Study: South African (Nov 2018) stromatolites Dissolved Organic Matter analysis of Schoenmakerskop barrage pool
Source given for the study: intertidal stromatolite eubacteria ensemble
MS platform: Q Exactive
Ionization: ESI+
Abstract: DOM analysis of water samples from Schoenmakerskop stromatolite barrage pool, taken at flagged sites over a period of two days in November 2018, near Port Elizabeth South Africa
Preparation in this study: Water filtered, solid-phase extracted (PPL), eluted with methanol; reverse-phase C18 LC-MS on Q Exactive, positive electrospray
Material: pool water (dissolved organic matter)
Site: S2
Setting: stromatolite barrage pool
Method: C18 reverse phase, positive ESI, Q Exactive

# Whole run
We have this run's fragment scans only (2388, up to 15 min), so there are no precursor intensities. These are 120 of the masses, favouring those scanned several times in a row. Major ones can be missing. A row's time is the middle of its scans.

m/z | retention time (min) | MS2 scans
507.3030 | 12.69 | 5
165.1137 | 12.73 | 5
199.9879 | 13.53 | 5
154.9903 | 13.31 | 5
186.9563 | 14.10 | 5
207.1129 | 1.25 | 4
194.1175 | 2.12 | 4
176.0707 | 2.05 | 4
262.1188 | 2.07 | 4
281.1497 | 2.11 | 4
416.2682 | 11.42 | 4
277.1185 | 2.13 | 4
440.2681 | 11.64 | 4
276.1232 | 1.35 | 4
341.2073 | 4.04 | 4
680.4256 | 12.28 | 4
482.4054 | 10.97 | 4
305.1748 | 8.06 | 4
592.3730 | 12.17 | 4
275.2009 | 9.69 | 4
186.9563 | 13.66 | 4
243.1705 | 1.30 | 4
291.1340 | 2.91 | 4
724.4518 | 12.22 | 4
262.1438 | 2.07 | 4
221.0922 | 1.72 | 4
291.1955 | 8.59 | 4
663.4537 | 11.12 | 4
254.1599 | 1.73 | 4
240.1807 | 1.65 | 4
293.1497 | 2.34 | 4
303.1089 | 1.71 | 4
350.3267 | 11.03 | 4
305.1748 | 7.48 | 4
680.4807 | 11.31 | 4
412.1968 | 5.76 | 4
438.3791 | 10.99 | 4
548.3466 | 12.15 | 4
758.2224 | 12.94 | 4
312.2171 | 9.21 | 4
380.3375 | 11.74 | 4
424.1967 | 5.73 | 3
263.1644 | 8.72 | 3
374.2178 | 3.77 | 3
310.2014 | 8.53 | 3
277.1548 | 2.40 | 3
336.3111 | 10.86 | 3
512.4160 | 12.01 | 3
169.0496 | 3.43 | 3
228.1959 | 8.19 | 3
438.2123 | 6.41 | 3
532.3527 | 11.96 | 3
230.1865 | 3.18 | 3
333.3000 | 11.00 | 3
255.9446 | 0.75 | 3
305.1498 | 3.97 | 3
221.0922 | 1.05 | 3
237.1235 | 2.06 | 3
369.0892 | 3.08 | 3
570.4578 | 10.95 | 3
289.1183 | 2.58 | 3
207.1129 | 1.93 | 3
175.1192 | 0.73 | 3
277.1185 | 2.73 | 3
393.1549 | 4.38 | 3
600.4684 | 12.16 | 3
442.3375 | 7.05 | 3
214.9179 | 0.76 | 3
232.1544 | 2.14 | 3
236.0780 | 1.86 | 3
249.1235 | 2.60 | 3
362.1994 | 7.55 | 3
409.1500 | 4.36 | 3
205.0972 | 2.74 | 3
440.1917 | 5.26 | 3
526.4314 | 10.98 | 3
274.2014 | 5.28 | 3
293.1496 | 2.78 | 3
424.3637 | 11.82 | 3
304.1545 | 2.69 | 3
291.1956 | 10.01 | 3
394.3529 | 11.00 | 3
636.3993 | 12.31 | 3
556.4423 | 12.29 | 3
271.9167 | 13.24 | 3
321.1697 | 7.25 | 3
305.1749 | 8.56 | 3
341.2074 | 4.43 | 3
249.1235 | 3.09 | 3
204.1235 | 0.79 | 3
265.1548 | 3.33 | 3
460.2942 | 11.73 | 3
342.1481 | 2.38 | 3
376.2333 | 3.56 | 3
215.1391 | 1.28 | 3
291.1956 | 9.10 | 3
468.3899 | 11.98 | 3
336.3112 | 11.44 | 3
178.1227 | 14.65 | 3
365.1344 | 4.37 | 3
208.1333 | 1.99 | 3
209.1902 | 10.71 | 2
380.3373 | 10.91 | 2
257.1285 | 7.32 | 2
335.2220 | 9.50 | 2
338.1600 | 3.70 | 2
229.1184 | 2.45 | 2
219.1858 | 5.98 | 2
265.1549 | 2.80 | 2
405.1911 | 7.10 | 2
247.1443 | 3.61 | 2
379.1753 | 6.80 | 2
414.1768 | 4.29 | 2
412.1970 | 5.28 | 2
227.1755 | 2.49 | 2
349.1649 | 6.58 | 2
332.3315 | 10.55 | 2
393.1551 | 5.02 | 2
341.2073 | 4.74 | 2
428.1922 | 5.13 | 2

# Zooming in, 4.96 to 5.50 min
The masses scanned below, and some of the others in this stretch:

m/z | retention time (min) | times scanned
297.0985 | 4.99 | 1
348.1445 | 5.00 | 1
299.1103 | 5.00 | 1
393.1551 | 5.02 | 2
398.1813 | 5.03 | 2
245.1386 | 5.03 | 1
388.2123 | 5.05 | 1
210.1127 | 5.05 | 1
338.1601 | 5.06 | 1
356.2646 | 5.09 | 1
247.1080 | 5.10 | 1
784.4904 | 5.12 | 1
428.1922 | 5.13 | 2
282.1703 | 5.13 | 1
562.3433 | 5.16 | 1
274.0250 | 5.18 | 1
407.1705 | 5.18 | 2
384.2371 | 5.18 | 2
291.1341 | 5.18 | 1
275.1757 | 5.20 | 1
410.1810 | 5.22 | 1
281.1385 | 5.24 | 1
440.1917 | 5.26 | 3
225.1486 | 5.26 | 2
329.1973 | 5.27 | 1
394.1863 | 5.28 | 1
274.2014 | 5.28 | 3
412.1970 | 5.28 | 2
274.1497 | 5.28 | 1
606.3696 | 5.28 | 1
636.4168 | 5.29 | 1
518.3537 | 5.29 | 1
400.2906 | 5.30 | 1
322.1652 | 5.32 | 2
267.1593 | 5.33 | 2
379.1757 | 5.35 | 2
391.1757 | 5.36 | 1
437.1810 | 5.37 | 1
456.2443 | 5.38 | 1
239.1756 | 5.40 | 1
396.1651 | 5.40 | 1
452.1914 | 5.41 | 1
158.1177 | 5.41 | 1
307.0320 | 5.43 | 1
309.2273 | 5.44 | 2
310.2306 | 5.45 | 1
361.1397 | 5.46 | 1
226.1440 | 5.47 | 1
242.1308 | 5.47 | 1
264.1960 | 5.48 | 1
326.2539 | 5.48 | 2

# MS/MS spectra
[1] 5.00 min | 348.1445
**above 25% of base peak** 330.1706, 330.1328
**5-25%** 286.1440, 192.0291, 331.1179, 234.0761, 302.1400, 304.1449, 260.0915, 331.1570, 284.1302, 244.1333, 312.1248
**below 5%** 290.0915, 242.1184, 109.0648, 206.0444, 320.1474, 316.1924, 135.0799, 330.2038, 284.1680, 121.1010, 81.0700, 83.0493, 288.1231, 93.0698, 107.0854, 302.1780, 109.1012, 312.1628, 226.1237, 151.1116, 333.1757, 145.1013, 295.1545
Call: Neutral losses: NH3 to 331.1179, H2O to 330.1328.

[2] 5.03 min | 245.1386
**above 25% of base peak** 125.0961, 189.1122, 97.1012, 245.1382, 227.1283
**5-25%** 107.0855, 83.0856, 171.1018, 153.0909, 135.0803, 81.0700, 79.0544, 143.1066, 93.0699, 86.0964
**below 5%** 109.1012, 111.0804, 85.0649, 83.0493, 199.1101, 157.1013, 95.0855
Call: Ion formula C12H21O5+; adduct and structure open. (p = 0.99).
Peak formulas, by exact mass:
- 245.1382 C12H21O5+ (precursor)
- 227.1283 C12H19O4+ loss of H2O
- 189.1122 C9H17O4+ loss of C3H4O
- 171.1018 C9H15O3+ loss of C3H6O2
- 153.0909 C9H13O2+ loss of C3H8O3
- 143.1066 C8H15O2+ loss of C4H6O3
- 135.0803 C9H11O+
- 125.0961 C8H13O+ loss of C4H8O4
- 109.1012 C8H13+ loss of C4H8O5
- 107.0855 C8H11+ loss of C4H10O5
- 97.1012 C7H13+ loss of C5H8O5
- 93.0699 C7H9+ loss of C5H12O5
- 83.0856 C6H11+ loss of C6H10O5
- 81.0700 C6H9+ loss of C6H12O5
- 79.0544 C6H7+ loss of C6H14O5

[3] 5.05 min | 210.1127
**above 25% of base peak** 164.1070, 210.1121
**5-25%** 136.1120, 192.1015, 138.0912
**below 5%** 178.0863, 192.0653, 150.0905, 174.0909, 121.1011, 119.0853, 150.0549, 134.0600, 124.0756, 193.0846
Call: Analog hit: 2-Hydroxy-N-phenylpropanamide | CC(O)C(=O)Nc1ccccc1 | [M+H]+ | delta +44.0262 | +C2H4O. So [M+H]+ of C11H15NO3. Treat the relationship as a lead only.
Peak formulas, by exact mass:
- 210.1121 C11H16NO3+ (precursor)
- 192.1015 C11H14NO2+ loss of H2O
- 164.1070 C10H14NO+ loss of CH2O2
- 150.0905 C9H12NO+ loss of C2H4O2
- 138.0912 C8H12NO+ loss of C3H4O2

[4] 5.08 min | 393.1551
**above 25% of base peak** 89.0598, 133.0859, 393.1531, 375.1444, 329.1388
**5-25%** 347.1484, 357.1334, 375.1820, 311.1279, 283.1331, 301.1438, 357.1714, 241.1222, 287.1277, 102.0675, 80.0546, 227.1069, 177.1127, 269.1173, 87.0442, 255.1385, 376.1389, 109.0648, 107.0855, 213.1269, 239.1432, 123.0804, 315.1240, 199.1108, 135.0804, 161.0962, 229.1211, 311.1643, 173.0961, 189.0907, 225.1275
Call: Ion formula C20H25O8+; adduct and structure open. (p = 0.98).
Peak formulas, by exact mass:
- 393.1531 C20H25O8+ (precursor)
- 375.1444 C20H23O7+ loss of H2O
- 357.1334 C20H21O6+ loss of 2 H2O
- 347.1484 C19H23O6+ loss of CH2O2
- 329.1388 C19H21O5+ loss of CH2O2 + H2O
- 311.1279 C19H19O4+
- 301.1438 C18H21O4+ loss of C2H4O4
- 287.1277 C17H19O4+ loss of C3H6O4
- 283.1331 C18H19O3+ loss of C2H6O5
- 269.1173 C17H17O3+ loss of C3H8O5
- 255.1385 C17H19O2+ loss of C3H6O6
- 241.1222 C16H17O2+ loss of C4H8O6
- 239.1432 C17H19O+ loss of C3H6O7
- 227.1069 C15H15O2+ loss of C5H10O6
- 225.1275 C16H17O+ loss of C4H8O7
- 213.1269 C15H17O+ loss of C5H8O7
- 199.1108 C14H15O+ loss of C6H10O7
- 189.0907 C12H13O2+
- 177.1127 C8H17O4+
- 173.0961 C12H13O+
- 161.0962 C11H13O+
- 135.0804 C9H11O+
- 133.0859 C6H13O3+
- 123.0804 C8H11O+
- 109.0648 C7H9O+
- 107.0855 C8H11+
- 89.0598 C4H9O2+
- 87.0442 C4H7O2+

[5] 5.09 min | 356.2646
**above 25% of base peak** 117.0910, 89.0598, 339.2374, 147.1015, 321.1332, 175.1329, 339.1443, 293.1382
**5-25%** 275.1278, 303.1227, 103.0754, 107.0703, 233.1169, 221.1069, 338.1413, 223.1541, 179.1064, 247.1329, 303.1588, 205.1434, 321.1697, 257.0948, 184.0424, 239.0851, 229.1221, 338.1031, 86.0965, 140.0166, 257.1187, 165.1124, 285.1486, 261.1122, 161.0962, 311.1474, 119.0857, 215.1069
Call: Ion C16H38NO7+, likely [M+NH4]+ of C16H34O7; structure open. (p = 0.92). Class: Organooxygen compounds.
Peak formulas, by exact mass:
- 339.2374 C16H35O7+ loss of NH3
- 223.1541 C10H23O5+ loss of C6H15NO2
- 179.1064 C11H15O2+
- 175.1329 C9H19O3+
- 165.1124 C7H17O4+ loss of C9H21NO3
- 161.0962 C11H13O+
- 147.1015 C7H15O3+
- 119.0857 C9H11+
- 117.0910 C6H13O2+
- 107.0703 C4H11O3+
- 103.0754 C5H11O2+
- 89.0598 C4H9O2+

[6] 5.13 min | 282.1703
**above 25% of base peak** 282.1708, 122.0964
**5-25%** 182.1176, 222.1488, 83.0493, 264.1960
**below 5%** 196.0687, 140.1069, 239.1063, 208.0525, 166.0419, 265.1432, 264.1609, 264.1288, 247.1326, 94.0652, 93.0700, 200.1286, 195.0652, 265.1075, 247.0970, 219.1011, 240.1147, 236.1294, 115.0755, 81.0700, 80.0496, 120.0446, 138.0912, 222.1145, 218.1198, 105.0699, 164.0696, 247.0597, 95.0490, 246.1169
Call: Ion C15H24NO4+, likely [M+H]+ of C15H23NO4; structure open. (p = 0.97).
Peak formulas, by exact mass:
- 282.1708 C15H24NO4+ (precursor)
- 265.1432 C15H21O4+ loss of NH3
- 247.1326 C15H19O3+ loss of H2O + NH3
- 222.1488 C13H20NO2+ loss of C2H4O2
- 219.1011 C13H15O3+
- 200.1286 C10H18NO3+ loss of C5H6O
- 195.0652 C10H11O4+ loss of C5H13N
- 182.1176 C10H16NO2+ loss of C5H8O2
- 140.1069 C8H14NO+ loss of C7H10O3
- 138.0912 C8H12NO+ loss of C7H12O3
- 122.0964 C8H12N+ loss of C7H12O4
- 120.0446 C7H6NO+ loss of C8H18O3
- 115.0755 C6H11O2+ loss of C9H13NO2
- 105.0699 C8H9+ loss of C7H15NO4
- 94.0652 C6H8N+ loss of C9H16O4
- 93.0700 C7H9+ loss of C8H15NO4
- 83.0493 C5H7O+ loss of C10H17NO3
- 81.0700 C6H9+
- 80.0496 C5H6N+

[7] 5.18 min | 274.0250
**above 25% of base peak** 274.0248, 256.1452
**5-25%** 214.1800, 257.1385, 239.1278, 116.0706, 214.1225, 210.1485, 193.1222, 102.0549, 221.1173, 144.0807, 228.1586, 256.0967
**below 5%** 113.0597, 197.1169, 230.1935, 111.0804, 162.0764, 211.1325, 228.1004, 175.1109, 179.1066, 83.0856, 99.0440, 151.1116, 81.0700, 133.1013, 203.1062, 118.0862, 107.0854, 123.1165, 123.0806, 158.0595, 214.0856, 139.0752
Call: No annotation.

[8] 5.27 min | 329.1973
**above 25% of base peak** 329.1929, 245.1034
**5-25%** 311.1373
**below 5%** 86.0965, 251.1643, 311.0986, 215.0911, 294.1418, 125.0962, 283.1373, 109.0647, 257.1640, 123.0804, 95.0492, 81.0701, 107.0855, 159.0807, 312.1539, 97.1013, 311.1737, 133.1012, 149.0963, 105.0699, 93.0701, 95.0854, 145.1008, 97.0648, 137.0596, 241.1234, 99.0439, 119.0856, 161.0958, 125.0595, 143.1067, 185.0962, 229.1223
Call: Low-mass fragments fit 125.0962 C8H13O+, 86.0965 C5H12N+. Tentative formulas, best first: C18H25N4O2+ 0.21.

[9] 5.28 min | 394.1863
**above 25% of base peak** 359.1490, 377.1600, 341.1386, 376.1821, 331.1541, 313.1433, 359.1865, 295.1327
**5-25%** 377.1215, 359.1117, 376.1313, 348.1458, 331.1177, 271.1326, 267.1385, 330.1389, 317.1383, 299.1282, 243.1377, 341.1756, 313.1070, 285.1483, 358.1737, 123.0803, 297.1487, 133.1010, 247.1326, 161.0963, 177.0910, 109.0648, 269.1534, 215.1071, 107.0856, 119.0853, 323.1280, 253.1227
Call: Ion C20H28NO7+, likely [M+NH4]+ of C20H24O7; structure open. (p = 0.96).
Peak formulas, by exact mass:
- 377.1600 C20H25O7+ loss of NH3
- 359.1490 C20H23O6+ loss of H2O + NH3
- 341.1386 C20H21O5+ loss of 2 H2O + NH3
- 331.1541 C19H23O5+ loss of CH5NO2
- 331.1177 C18H19O6+
- 323.1280 C20H19O4+
- 317.1383 C18H21O5+ loss of C2H7NO2
- 313.1433 C19H21O4+
- 313.1070 C18H17O5+
- 299.1282 C18H19O4+
- 297.1487 C19H21O3+
- 295.1327 C19H19O3+
- 285.1483 C18H21O3+ loss of C2H7NO4
- 271.1326 C17H19O3+ loss of C3H9NO4
- 269.1534 C18H21O2+ loss of C2H7NO5
- 267.1385 C18H19O2+
- 253.1227 C17H17O2+
- 247.1326 C15H19O3+ loss of C5H9NO4
- 243.1377 C16H19O2+ loss of C4H9NO5
- 215.1071 C14H15O2+ loss of C6H13NO5
- 177.0910 C11H13O2+
- 161.0963 C11H13O+
- 133.1010 C10H13+
- 123.0803 C8H11O+
- 119.0853 C9H11+
- 109.0648 C7H9O+
- 107.0856 C8H11+

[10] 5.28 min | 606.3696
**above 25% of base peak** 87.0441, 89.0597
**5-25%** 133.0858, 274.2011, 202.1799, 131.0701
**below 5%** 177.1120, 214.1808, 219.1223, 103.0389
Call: Ion C26H56NO14+, likely [M+NH4]+ of C26H52O14; structure open. (p = 0.98).
Chance of each structure for C26H52O14 [M+NH4]+:
- CC(=O)OCCOCCOCCOCCOCCOCCOCCOCCOCCOCCOCCOCCO (in silico), p=0.23
- none of these, p=0.77
Peak formulas, by exact mass:
- 274.2011 C14H28NO4+
- 214.1808 C12H24NO2+
- 202.1799 C11H24NO2+
- 177.1120 C8H17O4+
- 133.0858 C6H13O3+
- 131.0701 C6H11O3+
- 89.0597 C4H9O2+
- 87.0441 C4H7O2+

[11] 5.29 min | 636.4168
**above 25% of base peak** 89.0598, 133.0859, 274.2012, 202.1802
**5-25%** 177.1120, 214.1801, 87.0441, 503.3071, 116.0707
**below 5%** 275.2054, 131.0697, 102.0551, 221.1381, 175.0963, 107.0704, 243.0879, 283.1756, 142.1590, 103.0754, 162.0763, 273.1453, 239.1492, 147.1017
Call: Ion formula C28H62NO14+; adduct and structure open. (p = 0.95).
Peak formulas, by exact mass:
- 503.3071 C22H47O12+ loss of C6H15NO2
- 274.2012 C14H28NO4+
- 214.1801 C12H24NO2+
- 202.1802 C11H24NO2+
- 177.1120 C8H17O4+
- 133.0859 C6H13O3+
- 131.0697 C6H11O3+
- 89.0598 C4H9O2+
- 87.0441 C4H7O2+

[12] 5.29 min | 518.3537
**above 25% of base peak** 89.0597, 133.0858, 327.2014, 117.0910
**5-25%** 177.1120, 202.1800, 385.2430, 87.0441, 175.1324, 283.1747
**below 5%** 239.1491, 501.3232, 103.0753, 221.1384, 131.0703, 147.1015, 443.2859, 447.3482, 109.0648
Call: Ion C23H52NO11+, likely [M+NH4]+ of C23H48O11; structure open. (p = 0.90).
Peak formulas, by exact mass:
- 385.2430 C17H37O9+ loss of C6H15NO2
- 327.2014 C14H31O8+ loss of C9H21NO3
- 283.1747 C12H27O7+
- 239.1491 C10H23O6+
- 202.1800 C11H24NO2+
- 177.1120 C8H17O4+
- 175.1324 C9H19O3+
- 133.0858 C6H13O3+
- 117.0910 C6H13O2+
- 89.0597 C4H9O2+
- 87.0441 C4H7O2+

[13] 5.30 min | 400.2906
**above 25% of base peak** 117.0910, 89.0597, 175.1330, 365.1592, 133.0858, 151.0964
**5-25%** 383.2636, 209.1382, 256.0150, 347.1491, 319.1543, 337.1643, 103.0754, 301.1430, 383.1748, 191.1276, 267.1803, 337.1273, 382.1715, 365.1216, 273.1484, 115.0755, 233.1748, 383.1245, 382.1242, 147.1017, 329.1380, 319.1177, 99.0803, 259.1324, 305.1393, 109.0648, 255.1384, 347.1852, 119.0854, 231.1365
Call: Ion C18H42NO8+, likely [M+NH4]+ of C18H38O8; structure open. (p = 0.95).
Chance of each structure for C18H38O8 [M+NH4]+:
- CC(CO)OCC(C)OCC(C)OCC(C)OCCOCCOCCO (in silico), p=0.06
- OCCCOCCCOCCCOCCCOCCOCCOCCO (in silico), p=0.04
- none of these, p=0.90
Peak formulas, by exact mass:
- 383.2636 C18H39O8+ loss of NH3
- 267.1803 C12H27O6+ loss of C6H15NO2
- 209.1382 C9H21O5+ loss of C9H21NO3
- 191.1276 C9H19O4+
- 175.1330 C9H19O3+
- 151.0964 C6H15O4+
- 147.1017 C7H15O3+
- 133.0858 C6H13O3+
- 119.0854 C9H11+
- 117.0910 C6H13O2+
- 115.0755 C6H11O2+
- 109.0648 C7H9O+
- 103.0754 C5H11O2+
- 99.0803 C6H11O+
- 89.0597 C4H9O2+

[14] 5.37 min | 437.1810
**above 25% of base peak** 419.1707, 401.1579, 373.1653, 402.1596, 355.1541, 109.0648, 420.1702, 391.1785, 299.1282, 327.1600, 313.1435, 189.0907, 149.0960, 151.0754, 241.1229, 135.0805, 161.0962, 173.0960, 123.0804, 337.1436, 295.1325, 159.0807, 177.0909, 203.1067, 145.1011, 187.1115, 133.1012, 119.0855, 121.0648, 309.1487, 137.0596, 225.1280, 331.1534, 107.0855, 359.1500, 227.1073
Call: Neutral losses: H2O to 419.1707, CH2O2 + H2O to 373.1653. Low-mass fragments fit 151.0754 C9H11O2+, 149.0960 C10H13O+, 145.1011 C11H13+, 137.0596 C8H9O2+, 135.0805 C9H11O+, 133.1012 C10H13+, 123.0804 C8H11O+, 121.0648 C8H9O+, 119.0855 C9H11+, 109.0648 C7H9O+, 107.0855 C8H11+.

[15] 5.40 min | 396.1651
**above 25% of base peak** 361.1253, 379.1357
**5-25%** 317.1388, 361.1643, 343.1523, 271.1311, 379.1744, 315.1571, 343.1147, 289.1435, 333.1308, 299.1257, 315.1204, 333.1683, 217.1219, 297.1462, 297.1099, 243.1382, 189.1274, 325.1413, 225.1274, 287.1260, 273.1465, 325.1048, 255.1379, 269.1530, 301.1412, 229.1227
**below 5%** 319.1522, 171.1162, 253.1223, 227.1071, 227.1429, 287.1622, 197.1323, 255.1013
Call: Ion formula C19H26NO8+; adduct and structure open. This scan alone may not settle the call.

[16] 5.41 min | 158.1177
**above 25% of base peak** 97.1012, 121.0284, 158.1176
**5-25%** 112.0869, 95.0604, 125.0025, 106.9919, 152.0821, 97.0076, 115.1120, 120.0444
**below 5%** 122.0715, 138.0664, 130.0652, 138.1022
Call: Tentative composition C8H16NO2+.

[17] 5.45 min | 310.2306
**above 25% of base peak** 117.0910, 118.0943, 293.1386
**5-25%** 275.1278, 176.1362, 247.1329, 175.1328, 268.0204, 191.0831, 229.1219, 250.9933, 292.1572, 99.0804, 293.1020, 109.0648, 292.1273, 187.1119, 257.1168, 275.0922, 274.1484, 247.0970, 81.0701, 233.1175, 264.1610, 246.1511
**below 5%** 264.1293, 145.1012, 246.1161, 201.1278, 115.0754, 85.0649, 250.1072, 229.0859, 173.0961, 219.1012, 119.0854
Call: Tentative composition C15H33O6+. The selected precursor is its M+1 isotope peak.

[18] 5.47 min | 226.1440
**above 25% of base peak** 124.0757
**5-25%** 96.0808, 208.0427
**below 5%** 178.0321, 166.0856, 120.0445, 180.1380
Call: Ion formula C12H20NO3+; adduct and structure open. (p = 0.99).
Peak formulas, by exact mass:
- 124.0757 C7H10NO+ loss of C5H10O2
- 96.0808 C6H10N+ loss of C6H10O3

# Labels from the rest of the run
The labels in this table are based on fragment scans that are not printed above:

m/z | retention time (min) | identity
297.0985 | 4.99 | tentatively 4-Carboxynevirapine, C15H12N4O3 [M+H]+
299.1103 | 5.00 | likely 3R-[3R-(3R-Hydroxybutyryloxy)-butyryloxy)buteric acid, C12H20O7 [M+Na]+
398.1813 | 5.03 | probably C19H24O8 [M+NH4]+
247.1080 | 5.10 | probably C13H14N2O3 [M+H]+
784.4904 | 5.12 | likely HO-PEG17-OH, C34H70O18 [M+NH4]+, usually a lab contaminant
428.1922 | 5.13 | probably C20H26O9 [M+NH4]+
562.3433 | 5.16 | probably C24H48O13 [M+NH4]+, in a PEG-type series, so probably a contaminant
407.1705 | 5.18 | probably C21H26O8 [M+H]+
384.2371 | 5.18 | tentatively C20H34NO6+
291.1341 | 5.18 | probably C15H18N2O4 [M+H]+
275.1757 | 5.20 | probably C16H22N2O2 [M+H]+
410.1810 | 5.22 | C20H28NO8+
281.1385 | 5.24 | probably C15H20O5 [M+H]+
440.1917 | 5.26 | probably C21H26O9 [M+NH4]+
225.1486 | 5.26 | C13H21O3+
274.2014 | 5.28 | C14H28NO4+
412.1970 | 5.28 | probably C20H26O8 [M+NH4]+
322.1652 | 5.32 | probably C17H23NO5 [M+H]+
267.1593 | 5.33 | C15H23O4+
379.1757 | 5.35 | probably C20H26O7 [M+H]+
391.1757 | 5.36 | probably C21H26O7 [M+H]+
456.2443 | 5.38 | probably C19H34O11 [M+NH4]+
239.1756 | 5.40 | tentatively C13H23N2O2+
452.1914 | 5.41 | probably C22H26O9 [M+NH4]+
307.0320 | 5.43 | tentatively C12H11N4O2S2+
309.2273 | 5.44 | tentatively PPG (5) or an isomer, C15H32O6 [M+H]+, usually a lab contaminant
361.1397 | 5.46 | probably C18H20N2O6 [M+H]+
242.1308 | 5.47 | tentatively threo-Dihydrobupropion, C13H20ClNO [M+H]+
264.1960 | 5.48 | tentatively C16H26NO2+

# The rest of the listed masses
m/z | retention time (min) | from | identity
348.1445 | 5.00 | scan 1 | no label
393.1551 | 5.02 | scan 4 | C20H25O8+
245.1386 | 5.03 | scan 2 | C12H21O5+
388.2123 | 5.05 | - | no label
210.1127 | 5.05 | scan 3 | probably C11H15NO3 [M+H]+
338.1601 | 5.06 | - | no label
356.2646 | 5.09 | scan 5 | probably C16H34O7 [M+NH4]+
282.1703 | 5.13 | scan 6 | probably C15H23NO4 [M+H]+
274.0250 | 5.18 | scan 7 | no label
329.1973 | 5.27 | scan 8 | no label
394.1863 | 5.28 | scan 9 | probably C20H24O7 [M+NH4]+
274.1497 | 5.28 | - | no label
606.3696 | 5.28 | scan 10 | probably C26H52O14 [M+NH4]+, in a PEG-type series, so probably a contaminant
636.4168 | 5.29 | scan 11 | C28H62NO14+
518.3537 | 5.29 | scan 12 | probably C23H48O11 [M+NH4]+, in a PEG-type series, so probably a contaminant
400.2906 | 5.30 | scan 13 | probably C18H38O8 [M+NH4]+
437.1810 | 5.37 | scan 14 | no label
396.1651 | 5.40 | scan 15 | probably C19H26NO8+
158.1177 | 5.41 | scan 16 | tentatively C8H16NO2+
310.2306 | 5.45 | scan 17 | perhaps an isotope peak of C15H33O6+
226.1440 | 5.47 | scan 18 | C12H20NO3+
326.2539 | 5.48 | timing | probably [M+NH4]+ of the molecule that gives 309.2273 (tentatively PPG (5) or an isomer), usually a lab contaminant

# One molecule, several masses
- At 5.44 min, 2 masses probably come from one molecule, tentatively PPG (5) or an isomer (C15H32O6), usually a lab contaminant: 309.2273 [M+H]+ and 326.2539 [M+NH4]+.